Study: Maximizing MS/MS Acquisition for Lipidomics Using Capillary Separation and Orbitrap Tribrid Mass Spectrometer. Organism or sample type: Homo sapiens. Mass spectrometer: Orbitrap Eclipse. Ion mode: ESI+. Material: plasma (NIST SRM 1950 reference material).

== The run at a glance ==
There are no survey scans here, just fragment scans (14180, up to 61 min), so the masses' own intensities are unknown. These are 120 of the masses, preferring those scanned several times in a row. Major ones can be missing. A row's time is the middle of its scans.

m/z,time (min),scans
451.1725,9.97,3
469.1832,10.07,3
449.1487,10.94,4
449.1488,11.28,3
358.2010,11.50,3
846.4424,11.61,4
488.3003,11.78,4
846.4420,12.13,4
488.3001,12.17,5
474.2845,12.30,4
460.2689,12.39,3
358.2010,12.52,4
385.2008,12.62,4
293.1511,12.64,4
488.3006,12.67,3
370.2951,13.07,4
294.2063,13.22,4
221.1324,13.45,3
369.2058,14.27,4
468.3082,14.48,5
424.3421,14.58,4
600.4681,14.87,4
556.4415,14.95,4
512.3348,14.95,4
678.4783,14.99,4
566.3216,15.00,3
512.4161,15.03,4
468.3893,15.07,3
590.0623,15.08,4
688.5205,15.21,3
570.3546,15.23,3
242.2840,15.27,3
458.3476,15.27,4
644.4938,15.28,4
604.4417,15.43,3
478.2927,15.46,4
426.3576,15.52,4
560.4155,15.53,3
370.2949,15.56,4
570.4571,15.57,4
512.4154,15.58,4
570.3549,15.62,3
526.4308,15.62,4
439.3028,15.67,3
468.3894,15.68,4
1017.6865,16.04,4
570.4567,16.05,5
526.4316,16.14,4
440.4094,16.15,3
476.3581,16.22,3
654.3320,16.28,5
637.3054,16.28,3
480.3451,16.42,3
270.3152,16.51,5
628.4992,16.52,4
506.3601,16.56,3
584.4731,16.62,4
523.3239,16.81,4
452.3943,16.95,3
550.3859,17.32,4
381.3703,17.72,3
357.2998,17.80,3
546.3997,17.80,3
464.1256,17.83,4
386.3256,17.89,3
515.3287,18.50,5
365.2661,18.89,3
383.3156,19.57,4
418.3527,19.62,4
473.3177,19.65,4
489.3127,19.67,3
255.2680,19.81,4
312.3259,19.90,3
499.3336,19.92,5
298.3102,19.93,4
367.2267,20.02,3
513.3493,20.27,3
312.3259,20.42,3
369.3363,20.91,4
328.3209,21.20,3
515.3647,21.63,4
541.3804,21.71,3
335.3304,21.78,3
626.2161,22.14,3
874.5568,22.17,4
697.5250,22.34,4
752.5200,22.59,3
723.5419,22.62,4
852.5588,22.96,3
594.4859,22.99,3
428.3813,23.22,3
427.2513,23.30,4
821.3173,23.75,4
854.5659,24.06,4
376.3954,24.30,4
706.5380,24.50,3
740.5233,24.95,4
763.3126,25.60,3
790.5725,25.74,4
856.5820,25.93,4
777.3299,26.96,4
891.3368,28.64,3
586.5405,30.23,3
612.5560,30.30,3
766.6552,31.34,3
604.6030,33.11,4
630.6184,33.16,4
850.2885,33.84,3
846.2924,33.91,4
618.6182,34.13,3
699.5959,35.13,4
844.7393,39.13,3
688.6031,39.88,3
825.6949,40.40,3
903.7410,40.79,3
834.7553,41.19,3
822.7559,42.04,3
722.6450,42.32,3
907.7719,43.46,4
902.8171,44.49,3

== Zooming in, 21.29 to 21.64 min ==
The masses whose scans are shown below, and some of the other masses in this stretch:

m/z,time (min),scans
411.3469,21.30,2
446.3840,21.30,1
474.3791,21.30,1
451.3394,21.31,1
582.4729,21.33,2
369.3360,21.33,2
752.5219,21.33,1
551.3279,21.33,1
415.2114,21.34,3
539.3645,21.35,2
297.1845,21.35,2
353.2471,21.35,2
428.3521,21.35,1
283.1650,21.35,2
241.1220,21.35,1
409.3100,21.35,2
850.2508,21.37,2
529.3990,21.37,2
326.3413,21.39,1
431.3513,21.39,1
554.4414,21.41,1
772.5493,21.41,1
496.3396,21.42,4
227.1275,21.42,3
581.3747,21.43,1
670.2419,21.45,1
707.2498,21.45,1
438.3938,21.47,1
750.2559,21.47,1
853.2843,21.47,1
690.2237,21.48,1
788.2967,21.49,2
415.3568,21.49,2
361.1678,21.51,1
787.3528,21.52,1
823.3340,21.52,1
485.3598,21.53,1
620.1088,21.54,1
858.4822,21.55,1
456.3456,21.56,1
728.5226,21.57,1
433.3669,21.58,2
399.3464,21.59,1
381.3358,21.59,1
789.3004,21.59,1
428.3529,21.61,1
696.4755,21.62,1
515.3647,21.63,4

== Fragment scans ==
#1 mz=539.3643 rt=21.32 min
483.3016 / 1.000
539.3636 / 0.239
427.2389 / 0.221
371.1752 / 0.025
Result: Tentative formulas, best first: C34H52O3P+, score 0.14. Mass differences fit C4H8 to 483.3016.

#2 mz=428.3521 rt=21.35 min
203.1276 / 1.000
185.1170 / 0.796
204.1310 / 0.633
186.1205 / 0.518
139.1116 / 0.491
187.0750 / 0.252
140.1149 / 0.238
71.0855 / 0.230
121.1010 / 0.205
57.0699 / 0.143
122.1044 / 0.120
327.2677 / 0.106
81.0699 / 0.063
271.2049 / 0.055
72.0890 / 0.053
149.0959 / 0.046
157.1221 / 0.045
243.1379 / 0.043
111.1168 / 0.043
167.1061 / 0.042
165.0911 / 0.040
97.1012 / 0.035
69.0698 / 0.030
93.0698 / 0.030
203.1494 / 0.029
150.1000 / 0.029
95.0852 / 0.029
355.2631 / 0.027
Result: Tentative composition C28H46NO2+. Another ion of the same compound would help confirm this. Much of the strong signal is not assigned to this ion.

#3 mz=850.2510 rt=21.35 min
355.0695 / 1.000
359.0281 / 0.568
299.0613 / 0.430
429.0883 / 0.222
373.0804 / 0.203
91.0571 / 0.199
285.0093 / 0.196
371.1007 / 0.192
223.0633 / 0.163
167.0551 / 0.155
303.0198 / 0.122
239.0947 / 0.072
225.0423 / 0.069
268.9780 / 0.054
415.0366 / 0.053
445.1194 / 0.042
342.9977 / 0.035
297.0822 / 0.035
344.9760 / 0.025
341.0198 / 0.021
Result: Likely siloxane background ion. Confidence 0.95.

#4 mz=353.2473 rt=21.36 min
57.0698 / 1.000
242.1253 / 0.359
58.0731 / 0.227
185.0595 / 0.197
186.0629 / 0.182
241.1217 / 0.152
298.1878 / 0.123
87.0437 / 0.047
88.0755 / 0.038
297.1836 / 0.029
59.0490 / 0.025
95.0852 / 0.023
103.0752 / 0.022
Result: C24H33O2+; most likely C24H32O2 as [M+H]+. No structure assigned. A better scan would help confirm this. Confidence 0.88.
Peak formulas, by exact mass: 241.1217: C16H17O2+; 185.0595: C12H9O2+; 87.0437: C4H7O2+; 57.0698: C4H9+
Candidates for C24H32O2 [M+H]+, with the chance of each: CC(C)(C)C1=CC(=C2C=C(C(C)(C)C)C(=O)C(C(C)(C)C)=C2)C=CC1=O 0.31; something else 0.69

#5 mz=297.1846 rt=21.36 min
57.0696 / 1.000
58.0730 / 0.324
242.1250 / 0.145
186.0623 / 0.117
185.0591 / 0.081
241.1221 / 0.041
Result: C20H25O2+; most likely C20H24O2 as [M+H]+. No structure assigned. Confidence 0.90.
Peak formulas, by exact mass: 241.1221: C16H17O2+ loss of C4H8; 185.0591: C12H9O2+; 57.0696: C4H9+

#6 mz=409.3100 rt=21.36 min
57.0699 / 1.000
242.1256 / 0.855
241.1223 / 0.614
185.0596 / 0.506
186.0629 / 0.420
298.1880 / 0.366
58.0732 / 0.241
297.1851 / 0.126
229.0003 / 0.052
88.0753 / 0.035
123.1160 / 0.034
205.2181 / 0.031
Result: C28H41O2+; most likely C28H40O2 as [M+H]+. No structure assigned. Confidence 0.87.
Peak formulas, by exact mass: 297.1851: C20H25O2+; 241.1223: C16H17O2+; 185.0596: C12H9O2+; 57.0699: C4H9+
Candidates for C28H40O2 [M+H]+, with the chance of each: CC(C)(C)C1=CC(=C2C=C(C(C)(C)C)C(=O)C(C(C)(C)C)=C2)C=C(C(C)(C)C)C1=O 0.19; CC(C)(C)c1cc2c(c(C(C)(C)C)c1)Oc1c(cc(C(C)(C)C)cc1C(C)(C)C)O2 (in silico) 0.04; something else 0.77

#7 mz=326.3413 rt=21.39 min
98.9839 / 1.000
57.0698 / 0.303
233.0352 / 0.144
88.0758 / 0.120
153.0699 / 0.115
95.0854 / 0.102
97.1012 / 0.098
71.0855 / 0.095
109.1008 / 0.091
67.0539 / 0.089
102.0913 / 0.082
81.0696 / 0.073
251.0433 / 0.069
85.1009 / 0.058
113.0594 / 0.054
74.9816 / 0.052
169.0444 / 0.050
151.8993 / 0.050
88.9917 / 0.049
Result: Ion formula C21H44NO+; adduct and structure open. A better scan would help confirm this. Much of the strong signal is not assigned to this ion.

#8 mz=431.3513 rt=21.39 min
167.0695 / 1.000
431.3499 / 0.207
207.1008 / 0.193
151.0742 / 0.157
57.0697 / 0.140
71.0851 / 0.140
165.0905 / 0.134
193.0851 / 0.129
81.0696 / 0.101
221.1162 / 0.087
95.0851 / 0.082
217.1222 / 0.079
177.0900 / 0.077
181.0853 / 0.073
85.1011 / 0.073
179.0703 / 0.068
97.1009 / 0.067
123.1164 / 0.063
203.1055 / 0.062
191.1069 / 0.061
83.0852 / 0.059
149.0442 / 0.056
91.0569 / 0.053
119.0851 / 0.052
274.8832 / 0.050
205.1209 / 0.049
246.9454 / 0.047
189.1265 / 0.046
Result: C28H47O3+; most likely C28H46O3 as [M+H]+. No structure assigned. Confidence 0.74.
Peak formulas, by exact mass: 431.3499: C28H47O3+ precursor; 221.1162: C13H17O3+; 217.1222: C14H17O2+; 207.1008: C12H15O3+; 205.1209: C13H17O2+; 203.1055: C13H15O2+; 193.0851: C11H13O3+; 191.1069: C12H15O2+; 189.1265: C13H17O+; 181.0853: C10H13O3+; 179.0703: C10H11O3+; 177.0900: C11H13O2+; 167.0695: C9H11O3+; 165.0905: C10H13O2+; 151.0742: C9H11O2+; 123.1164: C9H15+; 119.0851: C9H11+; 97.1009: C7H13+; 95.0851: C7H11+; 85.1011: C6H13+; 83.0852: C6H11+; 81.0696: C6H9+; 71.0851: C5H11+; 57.0697: C4H9+
Candidates for C28H46O3 [M+H]+, with the chance of each: CC(=CCC1=C(O)C(C)=C(C)C(=O)C1=O)CCCC(C)CCCC(C)CCCC(C)C 0.25; CC1=C(C)C2=C(CCC(C)(CCCC(C)CCCC(C)CCCC(C)C)O2)C(=O)C1=O 0.19; 2-hexadecyl-2,7,8-trimethyl-3,4-dihydrochromene-5,6-dione, CCCCCCCCCCCCCCCCC1(C)CCC2=C(O1)C(C)=C(C)C(=O)C2=O 0.03; something else 0.53

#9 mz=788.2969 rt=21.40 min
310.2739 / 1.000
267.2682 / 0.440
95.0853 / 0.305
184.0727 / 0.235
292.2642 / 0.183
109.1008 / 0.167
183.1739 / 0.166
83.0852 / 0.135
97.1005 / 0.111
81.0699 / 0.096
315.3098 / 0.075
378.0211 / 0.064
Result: By mass alone: 109.1008 C8H13+, 97.1005 C7H13+, 95.0853 C7H11+, 83.0852 C6H11+, 81.0699 C6H9+.

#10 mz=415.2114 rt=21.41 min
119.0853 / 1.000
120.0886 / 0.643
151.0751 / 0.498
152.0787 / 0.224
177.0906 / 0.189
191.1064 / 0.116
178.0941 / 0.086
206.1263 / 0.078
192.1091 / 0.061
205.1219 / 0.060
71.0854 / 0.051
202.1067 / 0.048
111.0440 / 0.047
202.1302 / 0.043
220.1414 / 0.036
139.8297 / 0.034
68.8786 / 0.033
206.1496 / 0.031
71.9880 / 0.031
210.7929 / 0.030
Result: Ion formula C24H31O6+; adduct and structure open. Confidence 0.91.
Peak formulas, by exact mass: 205.1219: C13H17O2+; 191.1064: C12H15O2+; 177.0906: C11H13O2+; 151.0751: C9H11O2+; 119.0853: C9H11+; 111.0440: C6H7O2+; 71.0854: C5H11+
Candidates for C24H32O7 [M+H-H2O]+, with the chance of each: Schizandrin, COc1cc2c(c(OC)c1OC)-c1c(cc(OC)c(OC)c1OC)CC(C)(O)C(C)C2 0.13; something else 0.87

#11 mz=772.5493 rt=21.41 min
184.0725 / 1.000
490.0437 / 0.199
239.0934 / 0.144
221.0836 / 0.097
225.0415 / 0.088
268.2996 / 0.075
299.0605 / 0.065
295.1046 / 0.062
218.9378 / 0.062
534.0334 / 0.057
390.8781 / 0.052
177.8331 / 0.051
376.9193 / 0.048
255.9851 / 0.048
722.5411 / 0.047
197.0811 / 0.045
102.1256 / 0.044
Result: Tentatively the lipid PC 34:3;O (C42H78NO9P, [M+H]+). Confidence 0.63.
Peak formulas, by exact mass: 268.2996: C18H38N+; 255.9851: C5H7NO9P+; 239.0934: C15H13NO2+•; 197.0811: C10H13O4+; 184.0725: C5H15NO4P+

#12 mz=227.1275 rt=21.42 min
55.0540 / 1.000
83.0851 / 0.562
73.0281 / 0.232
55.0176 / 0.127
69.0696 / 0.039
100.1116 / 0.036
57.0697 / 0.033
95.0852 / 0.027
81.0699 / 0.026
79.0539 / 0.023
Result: C12H19O4+; most likely C12H18O4 as [M+H]+. No structure assigned. Confidence 0.98.
Peak formulas, by exact mass: 83.0851: C6H11+; 73.0281: C3H5O2+; 55.0540: C4H7+; 55.0176: C3H3O+
Candidates for C12H18O4 [M+H]+, with the chance of each: 1,6-Bis(acryloyloxy)hexane, C=CC(=O)OCCCCCCOC(=O)C=C 0.49; (3-methyl-5-prop-2-enoyloxypentyl) prop-2-enoate, C=CC(=O)OCCC(C)CCOC(=O)C=C 0.07; 2-prop-2-enoyloxyhexyl prop-2-enoate, C=CC(=O)OCC(CCCC)OC(=O)C=C 0.04; 5-prop-2-enoyloxyhexyl prop-2-enoate, C=CC(=O)OCCCCC(C)OC(=O)C=C 0.04; something else 0.36

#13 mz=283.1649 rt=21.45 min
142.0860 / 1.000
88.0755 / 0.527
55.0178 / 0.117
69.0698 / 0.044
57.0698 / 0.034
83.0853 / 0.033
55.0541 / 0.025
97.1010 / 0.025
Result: Tentative composition C14H23N2O4+. Confidence 0.74.
Peak formulas, by exact mass: 142.0860: C7H12NO2+; 88.0755: C4H10NO+; 69.0698: C5H9+; 55.0178: C3H3O+

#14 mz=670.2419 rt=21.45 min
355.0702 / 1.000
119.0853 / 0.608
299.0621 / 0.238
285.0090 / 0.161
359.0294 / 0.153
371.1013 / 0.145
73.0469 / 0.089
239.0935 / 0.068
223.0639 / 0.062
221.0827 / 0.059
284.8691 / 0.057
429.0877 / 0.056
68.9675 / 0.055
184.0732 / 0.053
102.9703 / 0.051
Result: Likely siloxane background ion. Confidence 0.95.

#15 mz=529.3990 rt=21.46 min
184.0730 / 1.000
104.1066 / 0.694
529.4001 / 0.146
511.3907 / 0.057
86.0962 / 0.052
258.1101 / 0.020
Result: Tentative formulas, best first: C32H53N2O4+, score 0.81. If C32H53N2O4+: fragments: 104.1066 C5H14NO+, 86.0962 C5H12N+.

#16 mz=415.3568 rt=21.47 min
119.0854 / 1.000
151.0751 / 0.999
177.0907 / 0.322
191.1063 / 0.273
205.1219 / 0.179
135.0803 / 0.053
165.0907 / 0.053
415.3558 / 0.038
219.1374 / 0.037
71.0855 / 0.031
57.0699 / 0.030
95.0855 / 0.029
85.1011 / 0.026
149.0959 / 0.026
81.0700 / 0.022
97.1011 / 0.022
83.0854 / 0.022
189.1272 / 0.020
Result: Ion formula C28H47O2+; adduct and structure open. Confidence 0.98.
Peak formulas, by exact mass: 415.3558: C28H47O2+ precursor; 205.1219: C13H17O2+; 191.1063: C12H15O2+; 177.0907: C11H13O2+; 165.0907: C10H13O2+; 151.0751: C9H11O2+; 135.0803: C9H11O+; 119.0854: C9H11+

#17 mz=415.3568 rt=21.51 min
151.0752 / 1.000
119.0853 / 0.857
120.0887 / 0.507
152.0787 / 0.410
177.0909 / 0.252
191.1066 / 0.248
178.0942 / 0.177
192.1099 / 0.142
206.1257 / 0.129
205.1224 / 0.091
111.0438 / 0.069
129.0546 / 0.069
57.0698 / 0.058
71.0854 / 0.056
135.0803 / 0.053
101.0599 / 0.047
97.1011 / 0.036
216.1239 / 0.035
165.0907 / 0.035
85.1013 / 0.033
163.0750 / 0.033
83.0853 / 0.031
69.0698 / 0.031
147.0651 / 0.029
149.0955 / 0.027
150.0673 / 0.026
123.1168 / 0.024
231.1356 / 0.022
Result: Ion formula C28H47O2+; adduct and structure open. Confidence 0.94.
Peak formulas, by exact mass: 205.1224: C13H17O2+; 191.1066: C12H15O2+; 177.0909: C11H13O2+; 151.0752: C9H11O2+; 135.0803: C9H11O+; 119.0853: C9H11+; 111.0438: C6H7O2+; 101.0599: C5H9O2+; 71.0854: C5H11+; 57.0698: C4H9+
Candidates for C28H46O2 [M+H]+, with the chance of each: CC(C)=CCCC(C)CCCC(C)CCCC1(C)CCc2cc(O)c(C)c(C)c2O1 0.23; CC(=CCCC1(C)CCc2c(C)c(O)cc(C)c2O1)CCCC(C)CCCC(C)C 0.16; CC(=CCC1=C(C)C(=O)C=C(C)C1=O)CCCC(C)CCCC(C)CCCC(C)C 0.03; something else 0.58

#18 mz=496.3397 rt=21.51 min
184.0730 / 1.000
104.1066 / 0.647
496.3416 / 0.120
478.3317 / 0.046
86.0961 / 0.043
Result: Level 3: LPC 16:0 | C24H50NO7P | [M+H]+.
Peak formulas, by exact mass: 496.3416: C24H51NO7P+ precursor; 184.0730: C5H15NO4P+; 104.1066: C5H14NO+; 86.0961: C5H12N+

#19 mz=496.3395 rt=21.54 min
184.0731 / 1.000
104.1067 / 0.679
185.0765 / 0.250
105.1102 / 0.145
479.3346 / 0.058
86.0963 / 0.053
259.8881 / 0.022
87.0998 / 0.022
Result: Level 3: LPC 16:0 | C24H50NO7P | [M+H]+.
Peak formulas, by exact mass: 184.0731: C5H15NO4P+; 104.1067: C5H14NO+; 86.0963: C5H12N+

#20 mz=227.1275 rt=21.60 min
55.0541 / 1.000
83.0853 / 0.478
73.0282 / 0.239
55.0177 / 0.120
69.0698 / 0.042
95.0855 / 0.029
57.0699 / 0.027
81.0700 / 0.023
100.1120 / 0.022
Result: Ion formula C12H19O4+; adduct and structure open. Confidence 1.00.
Peak formulas, by exact mass: 83.0853: C6H11+; 73.0282: C3H5O2+; 69.0698: C5H9+; 55.0541: C4H7+; 55.0177: C3H3O+

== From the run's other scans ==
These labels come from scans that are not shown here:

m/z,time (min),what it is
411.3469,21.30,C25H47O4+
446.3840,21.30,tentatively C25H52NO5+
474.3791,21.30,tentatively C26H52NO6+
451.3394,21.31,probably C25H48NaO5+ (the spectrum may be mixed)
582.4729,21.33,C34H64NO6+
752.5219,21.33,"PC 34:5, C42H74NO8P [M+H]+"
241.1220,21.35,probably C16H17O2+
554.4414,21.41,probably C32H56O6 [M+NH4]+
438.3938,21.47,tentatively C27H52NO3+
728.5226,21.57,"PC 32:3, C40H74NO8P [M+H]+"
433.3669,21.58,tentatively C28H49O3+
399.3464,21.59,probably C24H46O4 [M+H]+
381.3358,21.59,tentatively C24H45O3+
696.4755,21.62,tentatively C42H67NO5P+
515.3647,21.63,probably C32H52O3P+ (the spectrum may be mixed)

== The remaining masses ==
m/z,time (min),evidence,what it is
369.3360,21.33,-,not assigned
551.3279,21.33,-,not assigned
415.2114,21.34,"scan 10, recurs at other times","C24H31O6+ (perhaps background, or a peak's tail)"
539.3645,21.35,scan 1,not assigned
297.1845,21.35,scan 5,probably C20H24O2 [M+H]+
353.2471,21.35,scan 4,probably C24H32O2 [M+H]+
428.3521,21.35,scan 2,tentatively C28H46NO2+ (the spectrum may be mixed)
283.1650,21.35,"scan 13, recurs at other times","tentatively C14H23N2O4+ (perhaps background, or a peak's tail)"
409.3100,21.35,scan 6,probably C28H40O2 [M+H]+
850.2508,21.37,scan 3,probably a siloxane background ion
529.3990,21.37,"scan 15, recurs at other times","not assigned (perhaps background, or a peak's tail)"
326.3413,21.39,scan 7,probably C21H44NO+ (the spectrum may be mixed)
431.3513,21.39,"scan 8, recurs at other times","probably C28H46O3 [M+H]+ (perhaps background, or a peak's tail)"
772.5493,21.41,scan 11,"tentatively PC 34:3;O, C42H78NO9P [M+H]+"
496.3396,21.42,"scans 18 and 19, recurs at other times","LPC 16:0, C24H50NO7P [M+H]+ (perhaps background, or a peak's tail)"
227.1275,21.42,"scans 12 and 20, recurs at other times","probably C12H18O4 [M+H]+ (perhaps background, or a peak's tail)"
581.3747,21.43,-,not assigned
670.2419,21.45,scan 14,probably a siloxane background ion
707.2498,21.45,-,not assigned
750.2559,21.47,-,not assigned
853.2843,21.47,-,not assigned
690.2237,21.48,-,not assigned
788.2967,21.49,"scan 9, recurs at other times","not assigned (perhaps background, or a peak's tail)"
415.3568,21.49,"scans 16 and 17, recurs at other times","C28H47O2+ (perhaps background, or a peak's tail)"
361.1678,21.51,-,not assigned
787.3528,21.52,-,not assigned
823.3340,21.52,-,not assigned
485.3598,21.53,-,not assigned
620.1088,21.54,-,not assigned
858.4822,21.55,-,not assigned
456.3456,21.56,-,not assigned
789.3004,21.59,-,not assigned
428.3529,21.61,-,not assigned